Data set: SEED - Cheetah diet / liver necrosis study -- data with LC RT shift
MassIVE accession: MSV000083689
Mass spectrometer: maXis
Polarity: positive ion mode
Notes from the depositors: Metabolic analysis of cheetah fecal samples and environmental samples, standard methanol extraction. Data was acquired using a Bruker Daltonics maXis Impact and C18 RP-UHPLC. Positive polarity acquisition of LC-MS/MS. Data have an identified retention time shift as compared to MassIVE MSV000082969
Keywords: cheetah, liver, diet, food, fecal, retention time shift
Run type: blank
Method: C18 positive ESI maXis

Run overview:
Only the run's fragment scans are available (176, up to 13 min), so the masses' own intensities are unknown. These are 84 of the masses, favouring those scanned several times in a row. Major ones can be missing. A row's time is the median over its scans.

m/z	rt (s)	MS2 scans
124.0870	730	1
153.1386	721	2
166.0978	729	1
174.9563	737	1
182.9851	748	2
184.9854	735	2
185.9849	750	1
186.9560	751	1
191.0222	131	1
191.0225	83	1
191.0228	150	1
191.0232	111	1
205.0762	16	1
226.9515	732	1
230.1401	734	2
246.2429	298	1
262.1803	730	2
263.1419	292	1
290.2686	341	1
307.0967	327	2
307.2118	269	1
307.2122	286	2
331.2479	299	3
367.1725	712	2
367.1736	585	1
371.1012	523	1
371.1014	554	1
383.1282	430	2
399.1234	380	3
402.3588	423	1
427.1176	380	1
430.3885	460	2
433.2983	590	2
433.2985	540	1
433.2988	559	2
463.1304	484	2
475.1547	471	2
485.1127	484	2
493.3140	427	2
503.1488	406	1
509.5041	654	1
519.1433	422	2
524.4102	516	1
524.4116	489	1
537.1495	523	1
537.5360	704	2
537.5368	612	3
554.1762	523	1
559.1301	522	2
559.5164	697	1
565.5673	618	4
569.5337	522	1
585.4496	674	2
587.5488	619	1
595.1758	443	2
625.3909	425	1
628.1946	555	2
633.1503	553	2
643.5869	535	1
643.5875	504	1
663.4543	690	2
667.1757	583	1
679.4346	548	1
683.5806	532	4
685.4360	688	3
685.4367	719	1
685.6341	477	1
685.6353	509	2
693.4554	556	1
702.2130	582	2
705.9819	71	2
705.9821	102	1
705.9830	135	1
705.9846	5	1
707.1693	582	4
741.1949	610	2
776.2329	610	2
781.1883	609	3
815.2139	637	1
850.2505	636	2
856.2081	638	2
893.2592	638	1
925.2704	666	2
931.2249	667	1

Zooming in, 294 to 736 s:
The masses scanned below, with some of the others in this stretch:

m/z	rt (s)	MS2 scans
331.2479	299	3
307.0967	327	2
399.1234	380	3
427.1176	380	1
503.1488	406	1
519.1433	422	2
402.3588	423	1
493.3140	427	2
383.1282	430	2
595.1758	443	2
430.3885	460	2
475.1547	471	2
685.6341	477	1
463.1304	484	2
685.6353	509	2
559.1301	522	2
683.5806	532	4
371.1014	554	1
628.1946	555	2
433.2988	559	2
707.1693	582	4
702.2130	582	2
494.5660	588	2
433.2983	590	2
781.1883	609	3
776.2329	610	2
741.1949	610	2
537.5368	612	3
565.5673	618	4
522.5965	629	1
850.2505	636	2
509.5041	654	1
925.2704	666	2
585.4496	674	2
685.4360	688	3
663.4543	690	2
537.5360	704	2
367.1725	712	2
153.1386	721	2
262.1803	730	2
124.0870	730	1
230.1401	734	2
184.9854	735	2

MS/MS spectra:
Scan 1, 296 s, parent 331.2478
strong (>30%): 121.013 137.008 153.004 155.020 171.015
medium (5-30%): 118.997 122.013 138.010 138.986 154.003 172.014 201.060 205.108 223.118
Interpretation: Ion formula probably C18H35O5+. This ion alone may not settle the call. Some main peaks are unassigned, so the spectrum may be mixed.

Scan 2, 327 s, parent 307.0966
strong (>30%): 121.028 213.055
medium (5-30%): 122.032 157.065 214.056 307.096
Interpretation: Likely formula C19H14O4 ([M+H]+, ion C19H15O4+).
Structure candidates for C19H14O4 [M+H]+, most likely first:
  0.11 O=C(c1ccc(O)cc1)c1ccc(O)cc1-c1ccc(O)cc1
  0.04 [4-(4-hydroxyphenoxy)phenyl]-(4-hydroxyphenyl)methanone, O=C(c1ccc(O)cc1)c1ccc(Oc2ccc(O)cc2)cc1
  0.03 O=C(c1ccc(O)cc1)c1ccc(O)c(-c2ccc(O)cc2)c1
  0.82 none of these
Assigned peaks:
  121.028 C7H5O2+ (C12H10O2 lost)
  157.065 C11H9O+ (C8H6O3 lost)
  213.055 C13H9O3+ (C6H6O lost)
  307.096 C19H15O4+ precursor

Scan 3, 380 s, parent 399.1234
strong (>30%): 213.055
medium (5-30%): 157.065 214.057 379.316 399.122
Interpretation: Likely formula C25H18O5 ([M+H]+, ion C25H19O5+). Likely class: Benzene and substituted derivatives.
Structure candidates for C25H18O5 [M+H]+, most likely first:
  0.17 bis[4-(4-hydroxyphenoxy)phenyl]methanone, O=C(c1ccc(Oc2ccc(O)cc2)cc1)c1ccc(Oc2ccc(O)cc2)cc1
  0.08 bis[4-hydroxy-2-(4-hydroxyphenyl)phenyl]methanone, O=C(c1ccc(O)cc1-c1ccc(O)cc1)c1ccc(O)cc1-c1ccc(O)cc1
  0.07 bis[4-(3-hydroxyphenoxy)phenyl]methanone, O=C(c1ccc(Oc2cccc(O)c2)cc1)c1ccc(Oc2cccc(O)c2)cc1
  0.68 none of these
Assigned peaks:
  157.065 C11H9O+
  213.055 C13H9O3+ (C12H10O2 lost)
  399.122 C25H19O5+ precursor

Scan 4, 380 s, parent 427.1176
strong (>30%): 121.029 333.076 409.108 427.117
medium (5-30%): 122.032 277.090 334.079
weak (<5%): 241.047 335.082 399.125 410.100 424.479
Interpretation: Ion formula probably C26H19O6+.
Assigned peaks:
  121.029 C7H5O2+
  333.076 C20H13O5+ (C6H6O lost)
  409.108 C26H17O5+ (H2O lost)
  427.117 C26H19O6+ precursor

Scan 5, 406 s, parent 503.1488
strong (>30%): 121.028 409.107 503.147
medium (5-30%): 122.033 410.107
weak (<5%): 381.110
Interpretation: Ranked ion formulas (unconfirmed): C24H27N2O8S+ 0.36. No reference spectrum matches.

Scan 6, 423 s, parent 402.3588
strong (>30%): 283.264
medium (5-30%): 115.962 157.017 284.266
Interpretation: Ion formula C23H48NO4+; adduct and structure open.
Assigned peaks:
  283.264 C18H35O2+ (C5H13NO2 lost)

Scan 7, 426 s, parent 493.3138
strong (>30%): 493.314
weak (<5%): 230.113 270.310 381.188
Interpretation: Ion formula probably C26H46NaO7+.
Assigned peaks:
  381.188 C18H30NaO7+ (C8H16 lost)
  493.314 C26H46NaO7+ precursor

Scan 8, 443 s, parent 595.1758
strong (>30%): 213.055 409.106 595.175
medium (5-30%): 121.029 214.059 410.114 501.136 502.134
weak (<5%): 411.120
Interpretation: Ion formula probably C38H27O7+.
Assigned peaks:
  121.029 C7H5O2+
  213.055 C13H9O3+
  409.106 C26H17O5+ (C12H10O2 lost)
  410.114 C26H18O5+•
  595.175 C38H27O7+ precursor

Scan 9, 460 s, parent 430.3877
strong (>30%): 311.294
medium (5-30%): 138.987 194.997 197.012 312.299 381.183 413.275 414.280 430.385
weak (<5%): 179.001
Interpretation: Tentatively bis(2-hydroxyethyl)-methyl-(2-octadecanoyloxyethyl)azanium, CCCCCCCCCCCCCCCCCC(=O)OCC[N+](C)(CCO)CCO or a related isomer (C25H52NO4, [M]+). A better scan would help confirm this.
Assigned peaks:
  311.294 C20H39O2+ (C5H13NO2 lost)
  430.385 C25H52NO4+ precursor

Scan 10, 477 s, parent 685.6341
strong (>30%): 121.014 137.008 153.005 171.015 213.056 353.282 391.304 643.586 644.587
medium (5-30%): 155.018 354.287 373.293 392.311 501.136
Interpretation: Precursor loses C3H6 to 643.586. Ranked ion formulas (unconfirmed): C42H85O6+ 0.65. Top candidate: [M+H]+ of C42H84O6. If C42H85O6+: fragments: 643.586 C39H79O6+, 391.304 C21H43O6+, 137.008 C3H5O6+, 121.014 C3H5O5+. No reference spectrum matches.

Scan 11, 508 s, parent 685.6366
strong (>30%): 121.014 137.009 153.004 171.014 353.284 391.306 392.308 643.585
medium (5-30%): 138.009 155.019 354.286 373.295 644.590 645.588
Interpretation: Ranked ion formulas (unconfirmed): C42H85O6+ 0.28. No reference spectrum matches.

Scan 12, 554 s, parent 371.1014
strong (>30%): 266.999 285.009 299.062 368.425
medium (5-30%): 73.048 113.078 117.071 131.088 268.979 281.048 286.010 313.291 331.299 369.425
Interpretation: No confident formula. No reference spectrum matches.

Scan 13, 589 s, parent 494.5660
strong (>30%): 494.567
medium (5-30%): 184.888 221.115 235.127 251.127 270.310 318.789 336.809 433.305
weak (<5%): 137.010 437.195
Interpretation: Ion formula probably C34H72N+. A better scan would help confirm this.

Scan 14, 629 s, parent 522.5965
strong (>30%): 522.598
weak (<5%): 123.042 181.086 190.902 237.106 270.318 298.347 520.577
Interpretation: Ion formula probably C36H76N+.

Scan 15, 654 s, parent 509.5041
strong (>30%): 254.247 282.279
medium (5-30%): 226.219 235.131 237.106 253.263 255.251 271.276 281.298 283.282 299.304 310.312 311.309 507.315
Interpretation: Likely formula C32H64N2O2 ([M+H]+, ion C32H65N2O2+). Likely class: Fatty Acyls.
Structure candidates for C32H64N2O2 [M+H]+, most likely first:
  0.50 N-[2-(tetradecanoylamino)ethyl]hexadecanamide, CCCCCCCCCCCCCCCC(=O)NCCNC(=O)CCCCCCCCCCCCC
  0.50 none of these
Assigned peaks:
  253.263 C16H33N2+
  254.247 C16H32NO+
  271.276 C16H35N2O+
  282.279 C18H36NO+
  299.304 C18H39N2O+
  310.312 C20H40NO+ (C12H25NO lost)

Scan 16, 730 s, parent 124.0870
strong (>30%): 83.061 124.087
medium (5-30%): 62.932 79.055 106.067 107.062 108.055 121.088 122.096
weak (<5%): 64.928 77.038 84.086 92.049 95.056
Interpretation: Ion formula C6H10N3+; adduct and structure open. Possibly formed in the source.
Assigned peaks:
  83.061 C4H7N2+ (C2H3N lost)
  108.055 C5H6N3+ (CH4 lost)
  124.087 C6H10N3+ precursor

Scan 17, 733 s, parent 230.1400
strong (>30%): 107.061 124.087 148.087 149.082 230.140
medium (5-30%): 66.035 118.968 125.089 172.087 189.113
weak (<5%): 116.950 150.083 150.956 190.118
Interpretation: Ion formula C12H16N5+; adduct and structure open. Likely class: Diazines.
Assigned peaks:
  107.061 C6H7N2+ (C6H9N3 lost)
  124.087 C6H10N3+ (C6H6N2 lost)
  148.087 C8H10N3+ (C4H6N2 lost)
  149.082 C7H9N4+ (C5H7N lost)
  172.087 C10H10N3+ (C2H6N2 lost)
  189.113 C10H13N4+ (C2H3N lost)
  230.140 C12H16N5+ precursor

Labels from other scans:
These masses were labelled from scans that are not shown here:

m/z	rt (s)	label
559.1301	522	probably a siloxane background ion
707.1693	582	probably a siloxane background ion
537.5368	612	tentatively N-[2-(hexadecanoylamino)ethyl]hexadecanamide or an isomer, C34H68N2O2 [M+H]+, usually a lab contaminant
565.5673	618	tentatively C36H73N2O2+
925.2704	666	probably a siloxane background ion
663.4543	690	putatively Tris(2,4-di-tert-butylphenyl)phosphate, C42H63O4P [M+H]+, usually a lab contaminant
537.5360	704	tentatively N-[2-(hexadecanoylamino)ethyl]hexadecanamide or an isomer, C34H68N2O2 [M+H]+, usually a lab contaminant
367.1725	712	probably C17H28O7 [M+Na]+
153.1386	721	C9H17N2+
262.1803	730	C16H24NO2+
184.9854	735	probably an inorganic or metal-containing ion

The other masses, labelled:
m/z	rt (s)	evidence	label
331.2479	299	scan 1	tentatively C18H35O5+ (the spectrum may be mixed)
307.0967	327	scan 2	probably C19H14O4 [M+H]+
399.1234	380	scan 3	probably C25H18O5 [M+H]+
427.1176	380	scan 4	tentatively C26H19O6+
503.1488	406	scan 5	unknown
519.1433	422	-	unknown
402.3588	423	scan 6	C23H48NO4+
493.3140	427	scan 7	tentatively C26H46NaO7+
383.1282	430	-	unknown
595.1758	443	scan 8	tentatively C38H27O7+
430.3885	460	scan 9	tentatively bis(2-hydroxyethyl)-methyl-(2-octadecanoyloxyethyl)azanium or an isomer, C25H52NO4 [M]+, usually a lab contaminant
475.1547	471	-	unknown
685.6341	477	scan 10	unknown
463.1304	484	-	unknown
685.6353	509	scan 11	unknown
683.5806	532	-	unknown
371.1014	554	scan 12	unknown
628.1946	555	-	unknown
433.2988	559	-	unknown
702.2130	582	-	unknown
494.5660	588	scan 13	tentatively C34H72N+
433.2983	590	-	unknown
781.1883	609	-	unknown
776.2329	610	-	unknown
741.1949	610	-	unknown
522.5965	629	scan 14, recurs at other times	tentatively C36H76N+ (perhaps background, or a peak's tail)
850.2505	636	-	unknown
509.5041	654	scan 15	probably C32H64N2O2 [M+H]+
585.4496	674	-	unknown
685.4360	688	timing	probably [M+Na]+ of the molecule that gives 663.4543 (putatively Tris(2,4-di-tert-butylphenyl)phosphate), usually a lab contaminant
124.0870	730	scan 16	C6H10N3+
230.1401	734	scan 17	C12H16N5+

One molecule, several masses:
- At 690 s, 2 masses probably come from one molecule, putatively Tris(2,4-di-tert-butylphenyl)phosphate (C42H63O4P), usually a lab contaminant: 663.4543 [M+H]+ and 685.4360 [M+Na]+.